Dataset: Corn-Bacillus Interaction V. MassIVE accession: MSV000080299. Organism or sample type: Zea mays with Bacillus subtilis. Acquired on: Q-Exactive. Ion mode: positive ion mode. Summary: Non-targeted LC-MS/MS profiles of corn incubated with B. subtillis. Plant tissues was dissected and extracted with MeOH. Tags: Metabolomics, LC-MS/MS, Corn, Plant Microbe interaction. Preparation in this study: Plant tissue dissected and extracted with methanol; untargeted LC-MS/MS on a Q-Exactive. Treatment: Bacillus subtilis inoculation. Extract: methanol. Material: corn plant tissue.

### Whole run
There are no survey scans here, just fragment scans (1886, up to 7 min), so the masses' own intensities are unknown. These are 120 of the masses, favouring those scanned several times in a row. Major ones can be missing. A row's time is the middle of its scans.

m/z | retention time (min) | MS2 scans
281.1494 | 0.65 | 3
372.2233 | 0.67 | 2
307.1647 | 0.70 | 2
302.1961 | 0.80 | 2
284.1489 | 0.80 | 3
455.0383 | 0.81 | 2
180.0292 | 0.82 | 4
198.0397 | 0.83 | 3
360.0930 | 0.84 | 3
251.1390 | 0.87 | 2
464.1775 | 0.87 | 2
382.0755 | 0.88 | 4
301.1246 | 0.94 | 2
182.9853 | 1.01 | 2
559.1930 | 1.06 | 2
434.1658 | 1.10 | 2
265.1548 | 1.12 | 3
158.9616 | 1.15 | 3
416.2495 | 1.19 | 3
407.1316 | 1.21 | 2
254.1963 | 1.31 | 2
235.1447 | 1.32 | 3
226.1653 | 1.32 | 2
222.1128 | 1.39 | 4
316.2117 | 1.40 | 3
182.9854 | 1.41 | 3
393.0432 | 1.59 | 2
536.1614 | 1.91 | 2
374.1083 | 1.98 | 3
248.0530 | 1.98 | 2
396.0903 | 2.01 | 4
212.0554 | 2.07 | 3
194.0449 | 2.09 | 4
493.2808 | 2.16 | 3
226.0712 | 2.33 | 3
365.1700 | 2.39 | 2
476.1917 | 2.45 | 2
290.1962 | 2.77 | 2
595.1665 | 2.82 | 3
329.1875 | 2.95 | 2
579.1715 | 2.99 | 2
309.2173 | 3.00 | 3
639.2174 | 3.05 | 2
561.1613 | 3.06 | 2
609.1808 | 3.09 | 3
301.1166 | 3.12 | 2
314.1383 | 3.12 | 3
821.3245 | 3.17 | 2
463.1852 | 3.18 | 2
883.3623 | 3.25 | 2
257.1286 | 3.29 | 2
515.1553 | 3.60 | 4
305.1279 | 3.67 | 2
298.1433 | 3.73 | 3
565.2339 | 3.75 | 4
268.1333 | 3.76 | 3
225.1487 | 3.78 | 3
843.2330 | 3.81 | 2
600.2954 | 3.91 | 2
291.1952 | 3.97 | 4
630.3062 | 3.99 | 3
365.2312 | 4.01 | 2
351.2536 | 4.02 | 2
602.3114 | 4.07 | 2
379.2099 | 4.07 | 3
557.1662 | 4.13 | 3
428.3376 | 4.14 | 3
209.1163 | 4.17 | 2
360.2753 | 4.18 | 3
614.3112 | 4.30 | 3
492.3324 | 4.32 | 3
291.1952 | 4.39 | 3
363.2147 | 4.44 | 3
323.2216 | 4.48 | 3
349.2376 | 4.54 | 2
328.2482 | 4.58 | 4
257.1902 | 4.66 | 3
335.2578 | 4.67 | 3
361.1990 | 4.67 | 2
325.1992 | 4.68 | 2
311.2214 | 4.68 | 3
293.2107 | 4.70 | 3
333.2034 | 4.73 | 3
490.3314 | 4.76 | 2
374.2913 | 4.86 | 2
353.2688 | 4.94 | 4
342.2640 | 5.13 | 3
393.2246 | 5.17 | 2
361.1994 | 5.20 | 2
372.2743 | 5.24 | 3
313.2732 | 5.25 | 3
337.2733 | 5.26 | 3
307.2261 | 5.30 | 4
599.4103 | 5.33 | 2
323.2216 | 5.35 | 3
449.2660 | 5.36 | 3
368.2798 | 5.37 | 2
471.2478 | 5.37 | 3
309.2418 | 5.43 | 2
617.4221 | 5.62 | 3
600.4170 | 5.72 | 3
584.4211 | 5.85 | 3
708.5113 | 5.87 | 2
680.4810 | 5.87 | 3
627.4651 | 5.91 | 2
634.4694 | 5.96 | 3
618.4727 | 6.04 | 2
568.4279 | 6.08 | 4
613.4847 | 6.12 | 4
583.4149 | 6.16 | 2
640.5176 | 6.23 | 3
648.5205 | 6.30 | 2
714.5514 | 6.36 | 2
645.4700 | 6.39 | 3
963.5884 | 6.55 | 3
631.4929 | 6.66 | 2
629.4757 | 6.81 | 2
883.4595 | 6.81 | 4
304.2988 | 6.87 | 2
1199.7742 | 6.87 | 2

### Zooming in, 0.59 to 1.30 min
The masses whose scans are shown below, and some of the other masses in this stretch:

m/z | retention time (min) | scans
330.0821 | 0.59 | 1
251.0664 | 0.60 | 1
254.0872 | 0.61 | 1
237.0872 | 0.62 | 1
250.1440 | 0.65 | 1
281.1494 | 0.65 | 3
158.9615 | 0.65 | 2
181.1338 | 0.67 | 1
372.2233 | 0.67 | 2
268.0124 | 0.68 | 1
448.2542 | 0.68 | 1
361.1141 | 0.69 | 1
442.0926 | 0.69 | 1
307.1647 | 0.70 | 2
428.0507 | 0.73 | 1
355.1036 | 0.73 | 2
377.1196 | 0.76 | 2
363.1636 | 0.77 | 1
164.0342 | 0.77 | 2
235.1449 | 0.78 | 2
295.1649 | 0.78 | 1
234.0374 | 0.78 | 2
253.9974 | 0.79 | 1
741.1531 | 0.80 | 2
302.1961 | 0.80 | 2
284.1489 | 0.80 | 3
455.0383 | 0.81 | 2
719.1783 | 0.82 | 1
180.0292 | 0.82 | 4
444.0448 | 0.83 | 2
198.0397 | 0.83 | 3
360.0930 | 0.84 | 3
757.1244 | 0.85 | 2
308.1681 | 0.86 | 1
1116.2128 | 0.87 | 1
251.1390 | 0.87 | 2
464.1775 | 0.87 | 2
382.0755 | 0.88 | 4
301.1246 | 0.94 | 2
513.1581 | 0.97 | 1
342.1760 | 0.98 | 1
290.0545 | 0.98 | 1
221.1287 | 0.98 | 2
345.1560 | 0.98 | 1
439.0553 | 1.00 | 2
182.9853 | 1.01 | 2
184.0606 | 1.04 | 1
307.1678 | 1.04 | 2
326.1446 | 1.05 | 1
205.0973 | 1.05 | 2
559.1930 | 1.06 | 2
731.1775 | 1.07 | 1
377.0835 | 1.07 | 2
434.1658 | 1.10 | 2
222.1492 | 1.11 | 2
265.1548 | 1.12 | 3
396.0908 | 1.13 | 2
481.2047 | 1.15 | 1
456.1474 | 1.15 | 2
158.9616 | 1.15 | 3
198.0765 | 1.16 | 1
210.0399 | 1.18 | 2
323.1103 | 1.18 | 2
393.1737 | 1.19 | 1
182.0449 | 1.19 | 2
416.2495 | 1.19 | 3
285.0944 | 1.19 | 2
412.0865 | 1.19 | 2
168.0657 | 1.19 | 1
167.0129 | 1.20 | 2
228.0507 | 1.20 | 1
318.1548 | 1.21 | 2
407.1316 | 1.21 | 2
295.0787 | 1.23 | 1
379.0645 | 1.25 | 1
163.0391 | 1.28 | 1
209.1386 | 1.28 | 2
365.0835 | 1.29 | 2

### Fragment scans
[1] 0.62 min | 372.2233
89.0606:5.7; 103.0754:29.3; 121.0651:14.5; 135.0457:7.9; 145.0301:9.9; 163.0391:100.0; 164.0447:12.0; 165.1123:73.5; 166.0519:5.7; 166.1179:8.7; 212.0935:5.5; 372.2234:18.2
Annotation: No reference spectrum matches. No formula scored well. Fragments with one fitting formula: 121.0651 C8H9O+, 103.0754 C5H11O2+, 89.0606 C4H9O2+.

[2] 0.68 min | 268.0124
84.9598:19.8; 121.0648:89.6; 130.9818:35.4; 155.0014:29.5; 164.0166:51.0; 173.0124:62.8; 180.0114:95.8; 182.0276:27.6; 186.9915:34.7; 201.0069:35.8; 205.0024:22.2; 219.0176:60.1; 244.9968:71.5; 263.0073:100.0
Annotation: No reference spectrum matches. No formula scored well.

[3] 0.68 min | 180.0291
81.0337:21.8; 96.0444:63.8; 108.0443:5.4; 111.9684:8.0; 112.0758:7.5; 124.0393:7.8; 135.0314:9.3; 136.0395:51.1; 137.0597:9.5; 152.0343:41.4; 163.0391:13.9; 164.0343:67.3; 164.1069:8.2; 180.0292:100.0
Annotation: Ion formula C8H6NO4+; adduct and structure open. Estimated probability 0.98.
Possible structures (probability): 7-hydroxy-4H-1,4-benzoxazine-2,3-dione, O=c1[nH]c2ccc(O)cc2oc1=O as [M+H]+ 0.09 | TRIBOA, O=C1C(O)Oc2cc(O)ccc2N1O as [M+H-H2O]+ 0.06 | other 0.85
Assigned peaks: m/z 180.0292 precursor | m/z 152.0343 C7H6NO3+ | m/z 136.0395 C7H6NO2+ | m/z 135.0314 C7H5NO2+• | m/z 124.0393 C6H6NO2+ | m/z 108.0443 C6H6NO+ | m/z 96.0444 C5H6NO+ | m/z 81.0337 C5H5O+

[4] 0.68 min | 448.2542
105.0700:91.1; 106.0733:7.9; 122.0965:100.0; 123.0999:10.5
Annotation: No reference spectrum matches. Candidate ion formulas, none certain: C21H38NO9+ 0.65. Top candidate: [M+NH4]+ of C21H34O9. Fragments with one fitting formula: 122.0965 C8H12N+, 105.0700 C8H9+.

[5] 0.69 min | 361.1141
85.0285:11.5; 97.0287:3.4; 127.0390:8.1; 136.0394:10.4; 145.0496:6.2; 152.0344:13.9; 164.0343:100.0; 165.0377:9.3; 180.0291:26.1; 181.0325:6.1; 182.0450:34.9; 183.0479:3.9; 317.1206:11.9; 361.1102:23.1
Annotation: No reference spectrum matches. Candidate ion formulas, none certain: C16H17N4O6+ 0.46. Fragments with one fitting formula: 85.0285 C4H5O2+.

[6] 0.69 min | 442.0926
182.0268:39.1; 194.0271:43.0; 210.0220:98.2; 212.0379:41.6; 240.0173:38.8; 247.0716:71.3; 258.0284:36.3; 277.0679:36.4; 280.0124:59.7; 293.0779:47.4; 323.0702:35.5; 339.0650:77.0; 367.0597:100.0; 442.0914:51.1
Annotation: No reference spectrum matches. Candidate ion formulas, none certain: C17H20N3O9S+ 0.10. Losses from the precursor: C2H5NO2 to 367.0597.

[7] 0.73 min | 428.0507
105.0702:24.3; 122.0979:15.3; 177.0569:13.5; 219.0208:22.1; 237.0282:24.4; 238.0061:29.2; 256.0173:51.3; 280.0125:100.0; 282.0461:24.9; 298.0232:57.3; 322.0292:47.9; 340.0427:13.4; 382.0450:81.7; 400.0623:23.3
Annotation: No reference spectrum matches. No formula scored well. Losses from the precursor: CH2O2 to 382.0450. Fragments with one fitting formula: 105.0702 C8H9+.

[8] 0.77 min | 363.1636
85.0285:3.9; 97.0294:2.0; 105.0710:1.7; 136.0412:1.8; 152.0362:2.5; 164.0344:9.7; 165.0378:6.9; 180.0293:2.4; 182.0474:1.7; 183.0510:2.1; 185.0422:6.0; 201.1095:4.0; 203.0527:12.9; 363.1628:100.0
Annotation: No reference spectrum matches. No formula scored well. Losses from the precursor: C6H10O5 to 201.1095. Fragments with one fitting formula: 85.0285 C4H5O2+.

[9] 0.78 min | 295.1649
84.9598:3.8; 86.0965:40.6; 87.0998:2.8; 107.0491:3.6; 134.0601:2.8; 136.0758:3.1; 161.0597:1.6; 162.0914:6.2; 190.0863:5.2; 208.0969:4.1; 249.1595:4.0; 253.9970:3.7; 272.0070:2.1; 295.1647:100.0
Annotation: Best ion formula, uncertain: C15H23N2O4+. Estimated probability 0.64.
Possible structures for C15H22N2O4 [M+H]+ (probability): H-Leu-Tyr-OH, CC(C)CC(N)C(=O)NC(Cc1ccc(O)cc1)C(=O)O 0.15 | Ile-Tyr, CCC(C)C(N)C(=O)NC(Cc1ccc(O)cc1)C(=O)O 0.05 | other 0.80
Assigned peaks: m/z 295.1647 precursor | m/z 249.1595 C14H21N2O2+ | m/z 208.0969 C11H14NO3+ | m/z 190.0863 C11H12NO2+ | m/z 162.0914 C10H12NO+ | m/z 136.0758 C8H10NO+ | m/z 134.0601 C8H8NO+ | m/z 107.0491 C7H7O+ | m/z 86.0965 C5H12N+

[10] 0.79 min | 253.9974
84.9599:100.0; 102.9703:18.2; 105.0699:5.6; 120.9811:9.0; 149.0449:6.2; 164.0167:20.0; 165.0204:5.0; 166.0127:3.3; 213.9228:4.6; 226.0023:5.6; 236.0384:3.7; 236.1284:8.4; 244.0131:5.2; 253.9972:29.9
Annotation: Reads as metal adduct ion. A better scan would help confirm this. Estimated probability 0.84.

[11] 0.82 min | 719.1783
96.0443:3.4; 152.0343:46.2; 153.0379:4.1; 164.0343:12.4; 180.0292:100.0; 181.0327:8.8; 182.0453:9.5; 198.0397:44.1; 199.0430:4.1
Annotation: Best ion formula, uncertain: C28H35N2O20+. Estimated probability 0.58.
Assigned peaks: m/z 198.0397 C8H8NO5+ | m/z 182.0453 C8H8NO4+ | m/z 180.0292 C8H6NO4+ | m/z 164.0343 C8H6NO3+ | m/z 152.0343 C7H6NO3+

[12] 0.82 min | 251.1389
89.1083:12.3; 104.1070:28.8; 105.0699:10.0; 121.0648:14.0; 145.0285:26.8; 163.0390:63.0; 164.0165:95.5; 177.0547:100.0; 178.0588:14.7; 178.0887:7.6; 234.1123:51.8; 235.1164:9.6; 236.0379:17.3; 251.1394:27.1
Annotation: Tentatively Caffeoyl putrescin, NCCCCNC(=O)C=Cc1ccc(O)c(O)c1 or a related isomer (C13H18N2O3, [M+H]+). A better scan would help confirm this. Estimated probability 0.54.
Possible structures for C13H18N2O3 [M+H]+ (probability): Caffeoyl putrescin, NCCCCNC(=O)C=Cc1ccc(O)c(O)c1 0.35 | other 0.65
Assigned peaks: m/z 251.1394 precursor | m/z 234.1123 C13H16NO3+ | m/z 177.0547 C10H9O3+ | m/z 163.0390 C9H7O3+ | m/z 121.0648 C8H9O+ | m/z 105.0699 C8H9+ | m/z 104.1070 C5H14NO+ | m/z 89.1083 C4H13N2+

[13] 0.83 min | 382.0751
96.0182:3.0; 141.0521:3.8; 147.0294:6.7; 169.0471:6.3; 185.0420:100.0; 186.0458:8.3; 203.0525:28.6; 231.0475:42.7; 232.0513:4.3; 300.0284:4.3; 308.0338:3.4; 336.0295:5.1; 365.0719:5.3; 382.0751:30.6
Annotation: Likely formula C14H17NO10 ([M+Na]+, ion C14H17NNaO10+). Another ion of the same compound would help confirm this. Estimated probability 0.83.
Assigned peaks: m/z 382.0751 precursor | m/z 231.0475 C7H12NaO7+ | m/z 203.0525 C6H12NaO6+ | m/z 185.0420 C6H10NaO5+ | m/z 169.0471 C6H10NaO4+ | m/z 147.0294 C5H7O5+

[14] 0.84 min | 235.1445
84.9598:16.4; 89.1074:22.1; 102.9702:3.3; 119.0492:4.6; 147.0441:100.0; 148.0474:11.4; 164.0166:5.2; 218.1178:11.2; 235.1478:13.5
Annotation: Likely Coumaroyl putrescin, NCCCCNC(=O)C=Cc1ccc(O)cc1 (C13H18N2O2, [M+H]+). Estimated probability 0.76. Class: Cinnamic acids and derivatives.
Possible structures for C13H18N2O2 [M+H]+ (probability): Coumaroyl putrescin, NCCCCNC(=O)C=Cc1ccc(O)cc1 0.76 | other 0.24
Assigned peaks: m/z 218.1178 C13H16NO2+ | m/z 147.0441 C9H7O2+ coumaroyl acylium | m/z 119.0492 C8H7O+ from *C=Cc1ccc(O)cc1 | m/z 89.1074 C4H13N2+ from *NCCCCN

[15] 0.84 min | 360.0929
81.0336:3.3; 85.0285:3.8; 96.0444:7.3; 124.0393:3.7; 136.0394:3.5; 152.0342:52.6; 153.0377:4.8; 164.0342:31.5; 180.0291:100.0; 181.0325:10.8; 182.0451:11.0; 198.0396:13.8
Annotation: Comes out with scan 13, and the two masses fit one molecule, C14H17NO10, as [M+Na]+ there and [M+H]+ here. Tentatively TRIBOA-glucoside, O=C1C(OC2OC(CO)C(O)C(O)C2O)Oc2cc(O)ccc2N1O or a related isomer (C14H17NO10, [M+H]+). Estimated probability 0.54.
Assigned peaks: m/z 198.0396 C8H8NO5+ | m/z 182.0451 C8H8NO4+ | m/z 180.0291 C8H6NO4+ | m/z 164.0342 C8H6NO3+ | m/z 152.0342 C7H6NO3+ | m/z 96.0444 C5H6NO+

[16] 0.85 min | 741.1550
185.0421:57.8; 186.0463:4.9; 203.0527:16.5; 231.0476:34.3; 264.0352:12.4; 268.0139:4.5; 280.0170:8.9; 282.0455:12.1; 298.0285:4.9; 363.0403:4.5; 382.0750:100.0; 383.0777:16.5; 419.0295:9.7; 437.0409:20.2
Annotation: Best ion formula, uncertain: C28H34N2NaO20+. Another ion of the same compound would help confirm this. Estimated probability 0.61.
Assigned peaks: m/z 282.0455 C8H12NO10+ | m/z 264.0352 C8H10NO9+ | m/z 231.0476 C7H12NaO7+ | m/z 203.0527 C6H12NaO6+ | m/z 185.0421 C6H10NaO5+

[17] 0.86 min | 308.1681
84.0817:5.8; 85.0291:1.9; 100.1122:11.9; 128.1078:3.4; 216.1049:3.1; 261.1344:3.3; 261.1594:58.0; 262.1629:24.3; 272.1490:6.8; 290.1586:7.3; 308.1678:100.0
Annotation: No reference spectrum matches. No formula scored well. Losses from the precursor: H2O to 290.1586. Fragments with one fitting formula: 128.1078 C7H14NO+, 100.1122 C6H14N+.

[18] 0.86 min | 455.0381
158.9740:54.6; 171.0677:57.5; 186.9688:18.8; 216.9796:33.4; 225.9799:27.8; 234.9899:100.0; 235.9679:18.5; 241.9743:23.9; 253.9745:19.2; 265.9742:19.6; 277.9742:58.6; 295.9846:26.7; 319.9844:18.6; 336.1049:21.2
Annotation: Reads as inorganic or metal-containing ion. Estimated probability 0.80.

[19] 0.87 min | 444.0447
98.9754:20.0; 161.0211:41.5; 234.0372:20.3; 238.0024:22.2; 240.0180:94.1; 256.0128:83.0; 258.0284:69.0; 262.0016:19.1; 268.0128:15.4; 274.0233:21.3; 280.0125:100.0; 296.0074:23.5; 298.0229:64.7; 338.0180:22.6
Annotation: Reads as metal adduct ion. Estimated probability 0.55.

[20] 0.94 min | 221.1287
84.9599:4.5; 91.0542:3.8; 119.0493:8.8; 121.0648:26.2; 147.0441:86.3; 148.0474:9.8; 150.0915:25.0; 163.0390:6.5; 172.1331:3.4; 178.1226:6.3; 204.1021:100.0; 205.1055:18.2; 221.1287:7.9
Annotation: Tentatively N-(3-aminopropyl)-3-(4-hydroxyphenyl)prop-2-enimidic acid, NCCCNC(=O)C=Cc1ccc(O)cc1 (C12H16N2O2, [M+H]+). Estimated probability 0.68.
Possible structures for C12H16N2O2 [M+H]+ (probability): N-(3-aminopropyl)-3-(4-hydroxyphenyl)prop-2-enimidic acid, NCCCNC(=O)C=Cc1ccc(O)cc1 0.68 | other 0.32
Assigned peaks: m/z 221.1287 precursor | m/z 204.1021 C12H14NO2+ | m/z 178.1226 C11H16NO+ | m/z 150.0915 C9H12NO+ | m/z 147.0441 C9H7O2+ | m/z 121.0648 C8H9O+ | m/z 119.0493 C8H7O+

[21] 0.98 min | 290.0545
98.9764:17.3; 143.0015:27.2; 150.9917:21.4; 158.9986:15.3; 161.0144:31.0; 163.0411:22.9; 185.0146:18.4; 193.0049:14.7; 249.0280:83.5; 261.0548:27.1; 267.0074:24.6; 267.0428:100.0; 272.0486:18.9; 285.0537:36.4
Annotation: Reads as calcium adduct ion (CaC10H15N2O4Na+). Estimated probability 0.55.

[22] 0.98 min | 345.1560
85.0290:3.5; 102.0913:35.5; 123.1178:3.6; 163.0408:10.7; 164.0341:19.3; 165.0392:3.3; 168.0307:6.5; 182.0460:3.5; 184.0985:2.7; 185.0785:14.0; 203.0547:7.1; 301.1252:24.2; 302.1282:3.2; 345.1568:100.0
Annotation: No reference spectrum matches. No formula scored well. Fragments with one fitting formula: 85.0290 C4H5O2+.

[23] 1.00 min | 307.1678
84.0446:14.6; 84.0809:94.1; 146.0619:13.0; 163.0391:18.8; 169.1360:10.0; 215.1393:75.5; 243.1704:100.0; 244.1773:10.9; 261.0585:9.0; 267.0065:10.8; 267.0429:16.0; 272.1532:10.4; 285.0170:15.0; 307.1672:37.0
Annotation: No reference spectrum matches. No formula scored well. Fragments with one fitting formula: 84.0809 C5H10N+, 84.0446 C4H6NO+. Often a marker: 84.0809 (lysine or pipecolate immonium); isomers are possible.

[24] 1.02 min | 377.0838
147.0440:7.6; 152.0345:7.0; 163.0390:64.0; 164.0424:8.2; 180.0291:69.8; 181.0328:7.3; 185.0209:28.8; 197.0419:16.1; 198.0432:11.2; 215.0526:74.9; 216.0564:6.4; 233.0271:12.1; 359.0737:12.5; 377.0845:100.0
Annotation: Best ion formula, uncertain: C16H18NaO9+. Estimated probability 0.83.
Assigned peaks: m/z 377.0845 precursor | m/z 359.0737 C16H16NaO8+ | m/z 233.0271 C6H10NaO8+ | m/z 215.0526 C7H12NaO6+ | m/z 197.0419 C7H10NaO5+ | m/z 185.0209 C9H6NaO3+ | m/z 163.0390 C9H7O3+ | m/z 147.0440 C9H7O2+

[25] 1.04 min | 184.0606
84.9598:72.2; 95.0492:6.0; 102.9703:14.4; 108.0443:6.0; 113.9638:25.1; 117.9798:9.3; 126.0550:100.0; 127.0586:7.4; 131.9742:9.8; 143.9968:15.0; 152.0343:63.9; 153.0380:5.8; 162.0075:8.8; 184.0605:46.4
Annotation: Likely formula C8H9NO4 ([M+H]+, ion C8H10NO4+). Estimated probability 0.87.
Assigned peaks: m/z 184.0605 precursor | m/z 152.0343 C7H6NO3+ | m/z 126.0550 C6H8NO2+ | m/z 108.0443 C6H6NO+ | m/z 95.0492 C6H7O+

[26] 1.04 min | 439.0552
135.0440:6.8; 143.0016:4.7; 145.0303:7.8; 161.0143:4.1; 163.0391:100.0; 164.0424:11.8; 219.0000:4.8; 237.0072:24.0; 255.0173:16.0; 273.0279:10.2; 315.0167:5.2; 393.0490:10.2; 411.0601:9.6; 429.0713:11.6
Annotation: Reads as calcium adduct ion (CaC17H19O11+). Estimated probability 0.75.

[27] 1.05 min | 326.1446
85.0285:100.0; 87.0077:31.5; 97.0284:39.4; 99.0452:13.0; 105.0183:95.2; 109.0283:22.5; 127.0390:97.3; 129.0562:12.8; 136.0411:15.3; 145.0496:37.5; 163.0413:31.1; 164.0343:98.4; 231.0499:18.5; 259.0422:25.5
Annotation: Best ion formula, uncertain: C12H24NO9+. Estimated probability 0.64.
Assigned peaks: m/z 231.0499 C9H11O7+ | m/z 164.0343 C8H6NO3+ | m/z 145.0496 C6H9O4+ | m/z 127.0390 C6H7O3+ | m/z 109.0283 C6H5O2+ | m/z 105.0183 C3H5O4+ | m/z 97.0284 C5H5O2+ | m/z 87.0077 C3H3O3+ | m/z 85.0285 C4H5O2+

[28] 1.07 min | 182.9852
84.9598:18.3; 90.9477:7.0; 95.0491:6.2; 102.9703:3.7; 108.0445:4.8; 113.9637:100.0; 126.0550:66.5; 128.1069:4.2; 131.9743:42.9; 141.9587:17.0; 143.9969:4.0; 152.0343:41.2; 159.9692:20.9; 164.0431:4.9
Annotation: Reads as inorganic or metal-containing ion. Estimated probability 0.80.

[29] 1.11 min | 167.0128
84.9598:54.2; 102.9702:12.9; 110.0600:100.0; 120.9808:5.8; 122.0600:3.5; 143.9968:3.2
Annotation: Reads as calcium adduct ion (CaC5H7N2O2+). A better scan would help confirm this. Estimated probability 0.82.

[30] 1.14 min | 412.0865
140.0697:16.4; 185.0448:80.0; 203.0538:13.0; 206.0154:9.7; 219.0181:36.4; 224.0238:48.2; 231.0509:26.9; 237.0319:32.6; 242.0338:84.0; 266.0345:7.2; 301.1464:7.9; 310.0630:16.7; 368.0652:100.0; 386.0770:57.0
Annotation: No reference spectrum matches. Candidate ion formulas, none certain: C14H20N3NaO8P+ 0.23.

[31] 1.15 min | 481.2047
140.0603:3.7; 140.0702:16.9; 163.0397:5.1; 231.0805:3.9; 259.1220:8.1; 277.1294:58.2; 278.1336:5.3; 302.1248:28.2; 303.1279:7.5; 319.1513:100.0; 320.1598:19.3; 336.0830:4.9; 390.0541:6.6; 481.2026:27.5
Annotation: Best ion formula, uncertain: C19H33N2O12+. A better scan would help confirm this. Estimated probability 0.51.
Assigned peaks: m/z 481.2026 precursor | m/z 319.1513 C13H23N2O7+ | m/z 302.1248 C13H20NO7+ | m/z 277.1294 C12H21O7+ | m/z 259.1220 C18H15N2+ | m/z 163.0397 C9H7O3+ | m/z 140.0702 C7H10NO2+

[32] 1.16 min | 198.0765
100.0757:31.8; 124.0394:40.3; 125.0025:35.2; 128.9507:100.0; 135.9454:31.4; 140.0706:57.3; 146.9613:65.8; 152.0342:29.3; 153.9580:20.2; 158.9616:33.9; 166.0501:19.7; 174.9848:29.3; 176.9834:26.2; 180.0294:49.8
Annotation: Best ion formula, uncertain: C9H12NO4+. A better scan would help confirm this. Some main peaks are unassigned, so the spectrum may be mixed.

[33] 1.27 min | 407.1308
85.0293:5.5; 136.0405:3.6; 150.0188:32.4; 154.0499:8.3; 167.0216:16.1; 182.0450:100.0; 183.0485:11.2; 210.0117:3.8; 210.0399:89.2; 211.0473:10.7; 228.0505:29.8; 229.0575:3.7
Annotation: Level 3: related to the [M+NH4]+ ion of HMBOA + O-Hex, COc1ccc2c(c1)OC(OC1OC(CO)C(O)C(O)C1O)C(=O)N2, with +O2 (+31.9898 Da). 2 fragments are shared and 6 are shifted. Likely C15H19NO11, observed as [M+NH4]+. Reads as two more oxygens. The scaffold is a hypothesis.
Assigned peaks: m/z 228.0505 C9H10NO6+ | m/z 210.0399 C9H8NO5+ | m/z 182.0450 C8H8NO4+ | m/z 167.0216 C7H5NO4+• | m/z 154.0499 C7H8NO3+ | m/z 85.0293 C4H5O2+

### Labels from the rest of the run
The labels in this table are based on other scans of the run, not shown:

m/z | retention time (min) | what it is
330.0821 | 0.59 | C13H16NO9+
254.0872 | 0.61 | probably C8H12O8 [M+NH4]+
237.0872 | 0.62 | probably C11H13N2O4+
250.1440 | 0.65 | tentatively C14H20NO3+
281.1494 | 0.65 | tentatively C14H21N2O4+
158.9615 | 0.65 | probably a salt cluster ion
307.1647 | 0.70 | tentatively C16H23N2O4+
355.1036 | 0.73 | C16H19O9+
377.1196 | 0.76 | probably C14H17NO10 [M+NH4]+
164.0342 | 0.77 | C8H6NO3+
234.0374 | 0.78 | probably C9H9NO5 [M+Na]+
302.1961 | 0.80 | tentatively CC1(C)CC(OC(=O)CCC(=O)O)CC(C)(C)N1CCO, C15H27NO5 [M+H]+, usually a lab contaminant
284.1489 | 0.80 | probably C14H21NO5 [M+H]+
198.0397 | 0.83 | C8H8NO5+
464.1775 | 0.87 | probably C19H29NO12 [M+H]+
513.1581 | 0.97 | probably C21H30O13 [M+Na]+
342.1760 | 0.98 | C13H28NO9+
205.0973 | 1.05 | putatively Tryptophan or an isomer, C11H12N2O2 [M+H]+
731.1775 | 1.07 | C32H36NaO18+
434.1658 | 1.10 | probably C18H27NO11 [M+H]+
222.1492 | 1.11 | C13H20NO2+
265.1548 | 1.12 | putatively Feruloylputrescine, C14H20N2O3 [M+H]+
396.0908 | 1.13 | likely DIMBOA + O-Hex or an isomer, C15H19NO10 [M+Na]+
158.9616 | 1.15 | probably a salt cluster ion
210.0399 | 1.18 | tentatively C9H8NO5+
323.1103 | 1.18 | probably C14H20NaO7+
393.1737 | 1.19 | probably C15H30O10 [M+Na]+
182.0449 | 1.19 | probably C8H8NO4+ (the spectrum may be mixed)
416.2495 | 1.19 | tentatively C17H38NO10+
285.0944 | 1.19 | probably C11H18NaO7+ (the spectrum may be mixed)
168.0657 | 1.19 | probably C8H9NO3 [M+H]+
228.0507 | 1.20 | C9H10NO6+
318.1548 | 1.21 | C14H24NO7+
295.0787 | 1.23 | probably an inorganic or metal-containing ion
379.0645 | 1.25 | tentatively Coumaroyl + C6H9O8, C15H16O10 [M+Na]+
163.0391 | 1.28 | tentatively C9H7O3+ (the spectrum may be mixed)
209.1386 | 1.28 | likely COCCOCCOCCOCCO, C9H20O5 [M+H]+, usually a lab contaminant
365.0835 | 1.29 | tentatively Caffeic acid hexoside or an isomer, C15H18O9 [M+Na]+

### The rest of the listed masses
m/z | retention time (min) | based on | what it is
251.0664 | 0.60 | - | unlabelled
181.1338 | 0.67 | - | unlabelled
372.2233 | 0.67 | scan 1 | unlabelled
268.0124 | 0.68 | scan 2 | unlabelled
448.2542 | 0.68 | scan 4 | unlabelled
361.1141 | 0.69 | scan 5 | unlabelled
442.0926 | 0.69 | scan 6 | unlabelled
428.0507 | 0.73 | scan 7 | unlabelled
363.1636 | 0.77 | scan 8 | unlabelled
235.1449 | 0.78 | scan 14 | likely Coumaroyl putrescin, C13H18N2O2 [M+H]+
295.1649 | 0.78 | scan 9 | tentatively C15H23N2O4+
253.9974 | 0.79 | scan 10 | probably a metal adduct ion
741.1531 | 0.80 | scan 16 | tentatively C28H34N2NaO20+
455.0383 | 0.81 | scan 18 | probably an inorganic or metal-containing ion
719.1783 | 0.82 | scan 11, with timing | probably [2M+H]+ of the molecule that gives 360.0930 (tentatively TRIBOA-glucoside or an isomer)
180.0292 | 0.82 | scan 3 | C8H6NO4+
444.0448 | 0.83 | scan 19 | probably a metal adduct ion
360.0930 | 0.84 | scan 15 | tentatively TRIBOA-glucoside or an isomer, C14H17NO10 [M+H]+
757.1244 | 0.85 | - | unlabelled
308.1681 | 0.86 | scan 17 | unlabelled
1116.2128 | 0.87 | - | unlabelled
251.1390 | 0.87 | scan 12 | tentatively Caffeoyl putrescin or an isomer, C13H18N2O3 [M+H]+
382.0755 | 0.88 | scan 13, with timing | probably [M+Na]+ of the molecule that gives 360.0930 (tentatively TRIBOA-glucoside or an isomer)
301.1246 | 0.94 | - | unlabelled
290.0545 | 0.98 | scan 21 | probably a calcium adduct ion
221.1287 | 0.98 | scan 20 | tentatively N-(3-aminopropyl)-3-(4-hydroxyphenyl)prop-2-enimidic acid, C12H16N2O2 [M+H]+
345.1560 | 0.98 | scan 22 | unlabelled
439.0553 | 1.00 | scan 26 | probably a calcium adduct ion
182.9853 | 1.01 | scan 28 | probably an inorganic or metal-containing ion
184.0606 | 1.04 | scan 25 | probably C8H9NO4 [M+H]+
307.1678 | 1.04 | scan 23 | unlabelled
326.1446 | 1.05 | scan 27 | tentatively C12H24NO9+
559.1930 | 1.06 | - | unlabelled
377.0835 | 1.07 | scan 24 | tentatively C16H18NaO9+
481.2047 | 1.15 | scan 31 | tentatively C19H33N2O12+
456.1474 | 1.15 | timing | probably [M+Na]+ of the molecule that gives 434.1658 (C18H27NO11)
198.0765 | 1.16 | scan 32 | tentatively C9H12NO4+ (the spectrum may be mixed)
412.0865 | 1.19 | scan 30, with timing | probably [M+Na]+ of the molecule that gives 407.1316 (C15H19NO11)
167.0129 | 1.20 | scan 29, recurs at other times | probably a calcium adduct ion (perhaps background, or a peak's tail)
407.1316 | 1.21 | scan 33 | probably C15H19NO11 [M+NH4]+

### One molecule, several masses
- At 0.84 min, 3 masses probably come from one molecule, tentatively TRIBOA-glucoside or an isomer (C14H17NO10): 360.0930 [M+H]+, 382.0755 [M+Na]+ and 719.1783 [2M+H]+.
- At 1.10 min, 2 masses probably come from one molecule, C18H27NO11: 434.1658 [M+H]+ and 456.1474 [M+Na]+.
- At 1.21 min, 2 masses probably come from one molecule, C15H19NO11: 407.1316 [M+NH4]+ and 412.0865 [M+Na]+.